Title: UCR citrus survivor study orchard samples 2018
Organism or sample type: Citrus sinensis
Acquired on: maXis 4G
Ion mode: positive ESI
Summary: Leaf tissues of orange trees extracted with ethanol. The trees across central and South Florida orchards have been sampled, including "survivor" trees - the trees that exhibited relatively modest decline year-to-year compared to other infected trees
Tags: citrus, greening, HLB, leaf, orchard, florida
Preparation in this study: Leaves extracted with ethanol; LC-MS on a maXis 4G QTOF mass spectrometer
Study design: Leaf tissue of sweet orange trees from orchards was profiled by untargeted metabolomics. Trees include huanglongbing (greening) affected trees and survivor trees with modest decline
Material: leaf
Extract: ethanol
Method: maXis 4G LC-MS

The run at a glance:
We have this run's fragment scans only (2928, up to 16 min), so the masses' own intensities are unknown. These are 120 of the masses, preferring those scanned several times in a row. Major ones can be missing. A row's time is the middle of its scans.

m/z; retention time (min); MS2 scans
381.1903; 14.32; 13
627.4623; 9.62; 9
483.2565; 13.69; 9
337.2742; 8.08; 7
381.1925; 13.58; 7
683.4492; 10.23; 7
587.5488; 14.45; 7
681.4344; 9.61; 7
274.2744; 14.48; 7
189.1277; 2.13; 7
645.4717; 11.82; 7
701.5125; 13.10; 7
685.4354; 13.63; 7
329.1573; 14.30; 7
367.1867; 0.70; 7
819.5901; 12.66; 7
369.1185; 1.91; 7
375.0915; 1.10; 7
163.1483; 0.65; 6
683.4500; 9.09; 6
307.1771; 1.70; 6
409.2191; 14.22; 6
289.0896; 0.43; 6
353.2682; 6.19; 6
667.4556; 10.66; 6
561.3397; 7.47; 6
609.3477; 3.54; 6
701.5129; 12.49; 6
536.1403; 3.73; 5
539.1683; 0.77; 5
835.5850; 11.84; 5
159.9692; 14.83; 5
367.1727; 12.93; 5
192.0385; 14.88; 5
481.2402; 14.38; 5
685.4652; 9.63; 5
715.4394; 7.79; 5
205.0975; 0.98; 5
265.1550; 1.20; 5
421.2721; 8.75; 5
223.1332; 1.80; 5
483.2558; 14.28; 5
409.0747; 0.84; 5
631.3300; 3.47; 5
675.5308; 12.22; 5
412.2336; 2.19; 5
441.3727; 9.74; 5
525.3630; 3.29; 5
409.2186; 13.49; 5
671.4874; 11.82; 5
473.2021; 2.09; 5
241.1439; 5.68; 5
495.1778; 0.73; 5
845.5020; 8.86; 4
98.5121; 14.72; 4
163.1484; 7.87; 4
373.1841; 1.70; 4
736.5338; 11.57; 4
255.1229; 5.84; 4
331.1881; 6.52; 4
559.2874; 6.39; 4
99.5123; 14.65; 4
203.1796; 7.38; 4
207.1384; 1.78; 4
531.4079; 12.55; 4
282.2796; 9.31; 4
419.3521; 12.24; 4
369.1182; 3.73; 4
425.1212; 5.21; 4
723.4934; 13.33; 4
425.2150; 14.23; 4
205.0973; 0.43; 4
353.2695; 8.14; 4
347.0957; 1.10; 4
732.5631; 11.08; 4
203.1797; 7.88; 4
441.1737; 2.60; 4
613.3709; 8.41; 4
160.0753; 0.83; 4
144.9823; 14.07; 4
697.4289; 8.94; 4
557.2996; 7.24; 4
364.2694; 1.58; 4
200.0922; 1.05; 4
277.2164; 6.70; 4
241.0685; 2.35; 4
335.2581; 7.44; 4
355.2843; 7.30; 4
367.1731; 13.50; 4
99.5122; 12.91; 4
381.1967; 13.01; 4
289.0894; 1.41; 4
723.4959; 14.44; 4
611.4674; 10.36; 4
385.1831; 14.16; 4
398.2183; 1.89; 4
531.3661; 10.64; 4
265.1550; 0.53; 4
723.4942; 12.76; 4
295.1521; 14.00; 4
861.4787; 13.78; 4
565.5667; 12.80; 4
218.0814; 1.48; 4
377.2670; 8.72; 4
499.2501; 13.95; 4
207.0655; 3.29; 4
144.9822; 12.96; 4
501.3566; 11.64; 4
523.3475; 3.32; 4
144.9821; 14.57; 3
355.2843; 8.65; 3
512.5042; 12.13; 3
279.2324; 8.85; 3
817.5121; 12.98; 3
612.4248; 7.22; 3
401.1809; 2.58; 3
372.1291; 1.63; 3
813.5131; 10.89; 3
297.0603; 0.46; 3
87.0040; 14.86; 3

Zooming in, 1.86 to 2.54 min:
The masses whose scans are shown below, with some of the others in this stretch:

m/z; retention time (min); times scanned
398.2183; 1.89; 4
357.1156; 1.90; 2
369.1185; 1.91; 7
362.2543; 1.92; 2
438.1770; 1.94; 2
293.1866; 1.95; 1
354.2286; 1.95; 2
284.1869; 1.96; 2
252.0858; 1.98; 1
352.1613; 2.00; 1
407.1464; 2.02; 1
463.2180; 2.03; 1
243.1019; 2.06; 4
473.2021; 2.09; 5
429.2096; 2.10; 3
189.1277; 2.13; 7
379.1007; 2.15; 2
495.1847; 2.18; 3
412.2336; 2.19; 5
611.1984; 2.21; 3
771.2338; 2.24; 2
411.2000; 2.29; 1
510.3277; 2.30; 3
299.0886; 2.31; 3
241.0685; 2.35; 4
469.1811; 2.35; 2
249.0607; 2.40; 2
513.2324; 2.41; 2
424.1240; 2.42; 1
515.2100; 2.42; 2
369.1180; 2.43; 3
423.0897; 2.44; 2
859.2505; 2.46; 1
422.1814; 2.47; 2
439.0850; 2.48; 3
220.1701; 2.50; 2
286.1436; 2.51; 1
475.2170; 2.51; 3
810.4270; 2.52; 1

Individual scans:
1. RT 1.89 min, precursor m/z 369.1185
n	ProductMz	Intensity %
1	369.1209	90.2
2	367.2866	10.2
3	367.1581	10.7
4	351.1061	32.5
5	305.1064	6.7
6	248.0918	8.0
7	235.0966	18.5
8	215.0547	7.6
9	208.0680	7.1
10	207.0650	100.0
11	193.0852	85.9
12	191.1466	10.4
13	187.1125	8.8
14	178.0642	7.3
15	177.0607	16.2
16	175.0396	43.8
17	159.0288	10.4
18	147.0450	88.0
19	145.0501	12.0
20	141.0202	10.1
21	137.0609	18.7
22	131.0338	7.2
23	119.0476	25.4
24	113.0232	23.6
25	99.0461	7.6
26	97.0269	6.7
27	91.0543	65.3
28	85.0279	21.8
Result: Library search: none. Formula: undetermined. Precursor loses C6H10O5 to 207.0650, C6H8O6 to 193.0852. Low-mass fragments fit 159.0288 C6H7O5+, 113.0232 C5H5O3+, 91.0543 C7H7+, 85.0279 C4H5O2+. Commonly read as 91.0543 (benzyl or tropylium), though other structures fit.

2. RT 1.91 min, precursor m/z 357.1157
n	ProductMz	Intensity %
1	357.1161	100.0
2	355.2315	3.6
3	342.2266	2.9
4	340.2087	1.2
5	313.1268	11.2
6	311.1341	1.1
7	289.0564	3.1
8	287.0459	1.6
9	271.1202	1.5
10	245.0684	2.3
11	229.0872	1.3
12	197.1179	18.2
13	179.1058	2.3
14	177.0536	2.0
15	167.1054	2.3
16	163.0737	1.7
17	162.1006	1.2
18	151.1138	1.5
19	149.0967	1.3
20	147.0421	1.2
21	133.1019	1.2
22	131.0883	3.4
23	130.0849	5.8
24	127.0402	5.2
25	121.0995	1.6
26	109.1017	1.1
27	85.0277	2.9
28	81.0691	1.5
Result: Ion formula probably C14H22NaO9+. A better scan would help confirm this. Estimated probability 0.81.
Peak formulas, by exact mass:
81.0691: C6H9+
85.0277: C4H5O2+
109.1017: C8H13+
133.1019: C10H13+
147.0421: C7H8NaO2+
149.0967: C10H13O+
163.0737: C8H12NaO2+
179.1058: C11H15O2+
197.1179: C11H17O3+
313.1268: C13H22NaO7+

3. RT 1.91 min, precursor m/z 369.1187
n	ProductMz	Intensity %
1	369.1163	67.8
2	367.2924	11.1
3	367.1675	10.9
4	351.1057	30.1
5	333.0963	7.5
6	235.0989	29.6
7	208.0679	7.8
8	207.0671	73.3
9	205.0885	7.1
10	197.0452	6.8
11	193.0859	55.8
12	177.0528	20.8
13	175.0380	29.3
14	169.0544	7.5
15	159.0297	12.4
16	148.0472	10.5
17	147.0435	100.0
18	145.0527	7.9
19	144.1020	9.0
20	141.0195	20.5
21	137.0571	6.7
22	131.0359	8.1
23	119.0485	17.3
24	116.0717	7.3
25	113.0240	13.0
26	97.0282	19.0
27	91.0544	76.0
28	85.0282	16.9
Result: Likely formula C17H20O9 ([M+H]+, ion C17H21O9+). A better scan would help confirm this. Estimated probability 0.81.
Peak formulas, by exact mass:
85.0282: C4H5O2+
91.0544: C7H7+
97.0282: C5H5O2+
113.0240: C5H5O3+
119.0485: C8H7O+
147.0435: C9H7O2+
159.0297: C6H7O5+
175.0380: C10H7O3+
193.0859: C11H13O3+
197.0452: C9H9O5+
333.0963: C17H17O7+
369.1163: C17H21O9+ (precursor)

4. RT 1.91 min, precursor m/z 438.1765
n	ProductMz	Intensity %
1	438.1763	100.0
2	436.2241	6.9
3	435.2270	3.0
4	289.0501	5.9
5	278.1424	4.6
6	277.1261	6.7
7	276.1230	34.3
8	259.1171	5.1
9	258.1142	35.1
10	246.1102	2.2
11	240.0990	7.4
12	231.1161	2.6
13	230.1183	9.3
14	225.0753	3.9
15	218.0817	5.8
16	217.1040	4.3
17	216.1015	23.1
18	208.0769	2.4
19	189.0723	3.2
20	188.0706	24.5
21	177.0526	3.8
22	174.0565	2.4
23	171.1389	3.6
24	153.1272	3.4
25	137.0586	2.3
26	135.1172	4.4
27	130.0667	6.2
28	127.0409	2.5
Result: Likely formula C21H27NO9 ([M+H]+, ion C21H28NO9+). Estimated probability 0.93.
Peak formulas, by exact mass:
135.1172: C10H15+
153.1272: C10H17O+
171.1389: C10H19O2+
188.0706: C11H10NO2+
216.1015: C13H14NO2+
218.0817: C12H12NO3+
225.0753: C11H13O5+
230.1183: C14H16NO2+
231.1161: C18H15+
240.0990: C12H16O5+•
276.1230: C15H18NO4+
438.1763: C21H28NO9+ (precursor)

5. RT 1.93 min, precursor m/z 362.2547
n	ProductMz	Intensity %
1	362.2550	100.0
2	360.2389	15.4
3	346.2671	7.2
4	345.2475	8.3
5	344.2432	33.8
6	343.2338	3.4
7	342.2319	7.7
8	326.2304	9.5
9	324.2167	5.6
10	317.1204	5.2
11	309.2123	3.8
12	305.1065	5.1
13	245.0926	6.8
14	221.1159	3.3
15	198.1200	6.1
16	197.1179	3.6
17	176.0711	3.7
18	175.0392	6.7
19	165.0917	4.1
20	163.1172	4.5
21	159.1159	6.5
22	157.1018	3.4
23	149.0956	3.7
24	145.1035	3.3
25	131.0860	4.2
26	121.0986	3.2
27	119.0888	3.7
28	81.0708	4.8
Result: Ion formula probably C18H36NO6+. A better scan would help confirm this.

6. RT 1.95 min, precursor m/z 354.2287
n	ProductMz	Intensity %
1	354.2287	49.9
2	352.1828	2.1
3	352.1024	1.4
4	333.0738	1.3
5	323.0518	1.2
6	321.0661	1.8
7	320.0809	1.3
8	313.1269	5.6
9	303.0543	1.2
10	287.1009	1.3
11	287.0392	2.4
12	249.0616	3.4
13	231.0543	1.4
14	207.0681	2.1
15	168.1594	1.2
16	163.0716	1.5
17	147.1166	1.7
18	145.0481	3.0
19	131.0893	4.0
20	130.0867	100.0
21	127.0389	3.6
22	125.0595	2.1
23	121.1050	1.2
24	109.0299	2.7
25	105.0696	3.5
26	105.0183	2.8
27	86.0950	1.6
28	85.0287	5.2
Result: Ion formula probably C19H32NO5+. A better scan would help confirm this. Estimated probability 0.55.
Peak formulas, by exact mass:
85.0287: C4H5O2+
130.0867: C6H12NO2+
354.2287: C19H32NO5+ (precursor)

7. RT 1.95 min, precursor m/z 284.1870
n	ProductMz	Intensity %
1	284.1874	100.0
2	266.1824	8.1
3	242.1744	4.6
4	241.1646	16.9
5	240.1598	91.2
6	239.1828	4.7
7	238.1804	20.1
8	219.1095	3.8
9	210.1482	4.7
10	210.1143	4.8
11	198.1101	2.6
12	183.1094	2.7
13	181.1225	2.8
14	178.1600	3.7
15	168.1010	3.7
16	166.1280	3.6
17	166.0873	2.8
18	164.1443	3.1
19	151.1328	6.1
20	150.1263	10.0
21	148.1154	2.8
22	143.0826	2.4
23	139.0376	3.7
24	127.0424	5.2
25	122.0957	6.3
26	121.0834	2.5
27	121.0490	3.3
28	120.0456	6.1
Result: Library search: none. Formula candidates: C15H26NO4+, score 0.43. Precursor loses CH2O2 to 238.1804. Low-mass fragments fit 122.0957 C8H12N+.

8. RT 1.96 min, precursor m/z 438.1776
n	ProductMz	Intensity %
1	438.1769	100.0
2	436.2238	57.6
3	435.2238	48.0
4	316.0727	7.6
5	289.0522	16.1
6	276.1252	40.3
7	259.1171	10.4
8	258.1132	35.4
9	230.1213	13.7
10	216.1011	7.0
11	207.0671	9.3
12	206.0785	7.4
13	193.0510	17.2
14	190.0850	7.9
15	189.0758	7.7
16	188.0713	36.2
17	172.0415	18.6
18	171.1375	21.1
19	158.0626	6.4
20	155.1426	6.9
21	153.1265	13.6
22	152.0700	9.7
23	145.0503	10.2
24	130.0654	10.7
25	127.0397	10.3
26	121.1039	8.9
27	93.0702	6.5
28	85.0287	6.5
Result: Composition C21H28NO9+; not identified further. A better scan would help confirm this.

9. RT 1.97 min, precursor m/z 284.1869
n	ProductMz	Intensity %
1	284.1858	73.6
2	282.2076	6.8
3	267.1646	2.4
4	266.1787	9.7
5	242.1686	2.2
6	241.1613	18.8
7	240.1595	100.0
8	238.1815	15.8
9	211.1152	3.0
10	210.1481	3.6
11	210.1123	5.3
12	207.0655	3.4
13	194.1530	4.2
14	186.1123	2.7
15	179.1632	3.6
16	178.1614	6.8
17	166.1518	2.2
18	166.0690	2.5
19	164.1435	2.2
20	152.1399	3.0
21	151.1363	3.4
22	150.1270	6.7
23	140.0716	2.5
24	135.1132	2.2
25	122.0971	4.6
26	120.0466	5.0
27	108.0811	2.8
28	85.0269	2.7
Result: Ion formula probably C15H26NO4+. Estimated probability 0.68.
Ranked candidates for C15H25NO4 [M+H]+:
Amabiline, CC(C)C(O)(C(=O)OCC1=CCN2CCCC12)C(C)O: 25%
C=COCCCNC(=O)CC1(CC(=O)O)CCCCC1: 3%
none of these: 72%
Peak formulas, by exact mass:
122.0971: C8H12N+
150.1270: C10H16N+
194.1530: C12H20NO+
210.1123: C11H16NO3+
240.1595: C13H22NO3+
284.1858: C15H26NO4+ (precursor)

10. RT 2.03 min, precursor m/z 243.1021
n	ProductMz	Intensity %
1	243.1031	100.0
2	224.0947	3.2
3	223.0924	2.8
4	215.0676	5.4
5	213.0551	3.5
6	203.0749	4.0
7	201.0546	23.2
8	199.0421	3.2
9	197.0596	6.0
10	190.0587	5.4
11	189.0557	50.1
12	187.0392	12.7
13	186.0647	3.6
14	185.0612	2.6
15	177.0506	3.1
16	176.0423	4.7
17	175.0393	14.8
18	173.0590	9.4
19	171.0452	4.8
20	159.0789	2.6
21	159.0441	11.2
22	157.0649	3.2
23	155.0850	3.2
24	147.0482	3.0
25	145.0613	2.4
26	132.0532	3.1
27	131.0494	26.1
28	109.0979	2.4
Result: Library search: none. Formula: undetermined. Precursor loses C3H6 to 201.0546, C2H6O to 197.0596, C4H8 to 187.0392, C5H8 to 175.0393. Low-mass fragments fit 155.0850 C12H11+.

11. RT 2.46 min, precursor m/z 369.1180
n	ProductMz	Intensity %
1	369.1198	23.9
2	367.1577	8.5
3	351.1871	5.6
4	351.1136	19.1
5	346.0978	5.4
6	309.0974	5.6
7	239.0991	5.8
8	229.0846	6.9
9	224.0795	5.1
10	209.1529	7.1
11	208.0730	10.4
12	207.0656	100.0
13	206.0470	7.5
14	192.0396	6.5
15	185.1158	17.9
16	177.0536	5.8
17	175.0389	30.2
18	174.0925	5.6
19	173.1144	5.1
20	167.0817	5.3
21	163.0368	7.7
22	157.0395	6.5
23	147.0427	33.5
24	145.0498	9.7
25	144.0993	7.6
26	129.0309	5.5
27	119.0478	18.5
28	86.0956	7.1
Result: Likely formula C17H20O9 ([M+H]+, ion C17H21O9+). Estimated probability 0.83. Likely class: Cinnamic acids and derivatives.
Peak formulas, by exact mass:
145.0498: C6H9O4+
175.0389: C10H7O3+
207.0656: C11H11O4+
208.0730: C11H12O4+•
309.0974: C15H17O7+
369.1198: C17H21O9+ (precursor)

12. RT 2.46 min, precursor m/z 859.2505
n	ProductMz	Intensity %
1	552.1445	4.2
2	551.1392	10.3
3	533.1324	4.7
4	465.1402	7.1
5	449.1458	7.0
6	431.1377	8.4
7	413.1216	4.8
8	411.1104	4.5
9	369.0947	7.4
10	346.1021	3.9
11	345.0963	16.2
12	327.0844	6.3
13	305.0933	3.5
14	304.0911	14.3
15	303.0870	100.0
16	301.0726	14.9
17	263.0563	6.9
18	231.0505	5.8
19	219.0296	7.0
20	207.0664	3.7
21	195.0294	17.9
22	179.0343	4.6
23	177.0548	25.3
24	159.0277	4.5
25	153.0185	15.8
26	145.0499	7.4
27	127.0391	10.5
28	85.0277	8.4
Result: Likely formula C37H46O23 ([M+H]+, ion C37H47O23+). Estimated probability 0.91. Likely class: Flavonoids.
Peak formulas, by exact mass:
85.0277: C4H5O2+
127.0391: C6H7O3+
145.0499: C6H9O4+
153.0185: C7H5O4+
177.0548: C10H9O3+
179.0343: C9H7O4+
195.0294: C9H7O5+
219.0296: C11H7O5+
231.0505: C9H11O7+
303.0870: C16H15O6+
345.0963: C18H17O7+
413.1216: C22H21O8+
431.1377: C15H27O14+
449.1458: C22H25O10+
465.1402: C22H25O11+
551.1392: C25H27O14+

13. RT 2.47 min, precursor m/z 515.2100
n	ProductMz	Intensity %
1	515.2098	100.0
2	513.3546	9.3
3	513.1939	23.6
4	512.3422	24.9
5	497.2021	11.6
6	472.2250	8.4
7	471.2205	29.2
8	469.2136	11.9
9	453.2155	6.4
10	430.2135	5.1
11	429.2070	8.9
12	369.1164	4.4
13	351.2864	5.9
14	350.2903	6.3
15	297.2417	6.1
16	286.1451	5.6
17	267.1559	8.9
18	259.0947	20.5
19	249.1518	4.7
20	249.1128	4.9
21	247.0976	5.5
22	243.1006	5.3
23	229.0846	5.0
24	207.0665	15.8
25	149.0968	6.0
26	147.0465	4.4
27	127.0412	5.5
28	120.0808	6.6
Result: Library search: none. Formula: undetermined. Precursor loses CO2 to 471.2205. Low-mass fragments fit 149.0968 C10H13O+, 120.0808 C8H10N+. Commonly read as 120.0808 (phenylalanine immonium), though other structures fit.

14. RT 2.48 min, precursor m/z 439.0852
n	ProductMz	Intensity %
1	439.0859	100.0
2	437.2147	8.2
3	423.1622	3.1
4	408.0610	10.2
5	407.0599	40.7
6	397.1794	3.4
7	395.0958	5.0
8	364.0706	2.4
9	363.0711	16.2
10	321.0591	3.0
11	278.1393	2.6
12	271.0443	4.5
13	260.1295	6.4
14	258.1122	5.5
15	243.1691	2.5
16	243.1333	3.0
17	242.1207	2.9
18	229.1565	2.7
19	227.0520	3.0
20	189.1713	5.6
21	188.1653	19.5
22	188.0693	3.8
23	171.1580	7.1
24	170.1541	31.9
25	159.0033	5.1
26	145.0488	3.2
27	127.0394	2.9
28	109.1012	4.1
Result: Ion formula probably C17H20NaO12+. A better scan would help confirm this.

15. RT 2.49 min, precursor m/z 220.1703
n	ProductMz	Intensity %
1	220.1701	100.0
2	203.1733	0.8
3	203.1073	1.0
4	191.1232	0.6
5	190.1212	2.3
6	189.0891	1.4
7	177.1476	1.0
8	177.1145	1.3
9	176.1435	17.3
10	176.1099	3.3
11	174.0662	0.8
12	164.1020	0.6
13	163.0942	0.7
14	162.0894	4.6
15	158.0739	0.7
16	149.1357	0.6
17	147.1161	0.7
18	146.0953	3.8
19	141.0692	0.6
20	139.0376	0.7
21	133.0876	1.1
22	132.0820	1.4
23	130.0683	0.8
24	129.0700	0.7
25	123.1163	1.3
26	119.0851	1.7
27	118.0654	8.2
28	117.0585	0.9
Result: Composition C14H22NO+; not identified further. A better scan would help confirm this. Estimated probability 0.95.
Peak formulas, by exact mass:
118.0654: C8H8N+
119.0851: C9H11+
123.1163: C9H15+
147.1161: C11H15+
176.1435: C12H18N+
220.1701: C14H22NO+ (precursor)

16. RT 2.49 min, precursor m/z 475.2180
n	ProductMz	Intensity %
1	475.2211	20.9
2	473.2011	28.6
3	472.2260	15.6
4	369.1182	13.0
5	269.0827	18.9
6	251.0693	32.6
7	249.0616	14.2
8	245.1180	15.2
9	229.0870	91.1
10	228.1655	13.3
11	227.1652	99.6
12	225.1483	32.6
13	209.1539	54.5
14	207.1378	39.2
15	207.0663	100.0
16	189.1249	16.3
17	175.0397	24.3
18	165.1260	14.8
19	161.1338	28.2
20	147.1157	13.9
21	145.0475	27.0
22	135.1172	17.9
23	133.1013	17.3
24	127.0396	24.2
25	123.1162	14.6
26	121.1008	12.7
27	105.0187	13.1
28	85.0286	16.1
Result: Likely formula C22H34O11 ([M+H]+, ion C22H35O11+).

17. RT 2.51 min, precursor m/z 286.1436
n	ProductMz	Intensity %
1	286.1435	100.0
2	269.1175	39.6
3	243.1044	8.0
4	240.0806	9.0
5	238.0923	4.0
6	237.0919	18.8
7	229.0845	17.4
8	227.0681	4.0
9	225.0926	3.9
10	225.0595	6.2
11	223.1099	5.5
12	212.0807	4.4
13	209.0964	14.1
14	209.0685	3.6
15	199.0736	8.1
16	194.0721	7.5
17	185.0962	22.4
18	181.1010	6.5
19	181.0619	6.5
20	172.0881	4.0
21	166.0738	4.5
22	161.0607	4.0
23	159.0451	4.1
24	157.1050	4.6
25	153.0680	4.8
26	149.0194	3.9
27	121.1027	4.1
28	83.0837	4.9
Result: Composition C17H20NO3+; not identified further. Estimated probability 0.99.
Peak formulas, by exact mass:
172.0881: C12H12O+•
181.1010: C14H13+
185.0962: C13H13O+
194.0721: C14H10O+•
209.0964: C15H13O+
237.0919: C16H13O2+
269.1175: C17H17O3+
286.1435: C17H20NO3+ (precursor)

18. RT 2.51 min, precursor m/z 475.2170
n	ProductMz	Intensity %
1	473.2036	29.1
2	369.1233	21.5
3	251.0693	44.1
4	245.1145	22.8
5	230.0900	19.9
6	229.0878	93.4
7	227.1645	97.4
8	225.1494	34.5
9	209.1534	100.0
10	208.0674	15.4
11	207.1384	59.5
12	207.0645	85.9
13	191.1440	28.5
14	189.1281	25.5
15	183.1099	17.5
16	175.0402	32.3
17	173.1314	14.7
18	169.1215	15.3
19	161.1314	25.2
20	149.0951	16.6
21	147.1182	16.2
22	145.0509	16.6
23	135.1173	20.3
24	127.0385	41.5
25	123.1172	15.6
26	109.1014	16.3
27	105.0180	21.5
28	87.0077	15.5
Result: Likely formula C22H34O11 ([M+H]+, ion C22H35O11+). Estimated probability 0.77.
Peak formulas, by exact mass:
87.0077: C3H3O3+
105.0180: C3H5O4+
109.1014: C8H13+
123.1172: C9H15+
127.0385: C6H7O3+
135.1173: C10H15+
169.1215: C10H17O2+
189.1281: C13H17O+
191.1440: C13H19O+
207.0645: C11H11O4+
207.1384: C13H19O2+
209.1534: C13H21O2+
225.1494: C13H21O3+
227.1645: C13H23O3+
251.0693: C16H11O3+

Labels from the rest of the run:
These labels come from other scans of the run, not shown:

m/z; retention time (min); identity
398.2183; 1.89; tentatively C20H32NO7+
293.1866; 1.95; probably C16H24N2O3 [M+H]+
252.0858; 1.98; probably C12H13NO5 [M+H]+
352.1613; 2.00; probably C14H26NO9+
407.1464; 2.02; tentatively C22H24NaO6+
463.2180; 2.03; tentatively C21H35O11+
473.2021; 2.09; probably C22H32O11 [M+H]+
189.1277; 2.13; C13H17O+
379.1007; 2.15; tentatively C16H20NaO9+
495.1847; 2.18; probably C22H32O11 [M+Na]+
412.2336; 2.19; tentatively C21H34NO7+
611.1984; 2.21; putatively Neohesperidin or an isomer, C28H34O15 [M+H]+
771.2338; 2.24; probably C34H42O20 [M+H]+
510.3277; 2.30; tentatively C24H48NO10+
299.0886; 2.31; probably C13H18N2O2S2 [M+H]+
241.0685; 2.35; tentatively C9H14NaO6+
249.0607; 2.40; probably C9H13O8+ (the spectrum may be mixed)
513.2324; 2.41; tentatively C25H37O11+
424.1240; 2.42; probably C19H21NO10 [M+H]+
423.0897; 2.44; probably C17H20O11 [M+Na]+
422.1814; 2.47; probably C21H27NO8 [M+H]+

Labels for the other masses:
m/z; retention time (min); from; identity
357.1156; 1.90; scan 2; tentatively C14H22NaO9+
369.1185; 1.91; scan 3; probably C17H20O9 [M+H]+
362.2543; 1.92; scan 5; tentatively C18H36NO6+
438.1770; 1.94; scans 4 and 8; probably C21H27NO9 [M+H]+
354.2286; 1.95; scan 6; tentatively C19H32NO5+
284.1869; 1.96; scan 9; tentatively C15H26NO4+
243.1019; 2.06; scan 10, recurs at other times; not assigned (perhaps background, or a peak's tail)
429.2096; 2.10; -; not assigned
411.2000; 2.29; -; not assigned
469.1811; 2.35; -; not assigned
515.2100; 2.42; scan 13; not assigned
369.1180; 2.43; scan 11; probably C17H20O9 [M+H]+
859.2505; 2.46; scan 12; probably C37H46O23 [M+H]+
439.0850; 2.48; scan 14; tentatively C17H20NaO12+
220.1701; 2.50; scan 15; probably C14H22NO+
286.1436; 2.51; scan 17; C17H20NO3+
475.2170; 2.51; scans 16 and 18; probably C22H34O11 [M+H]+
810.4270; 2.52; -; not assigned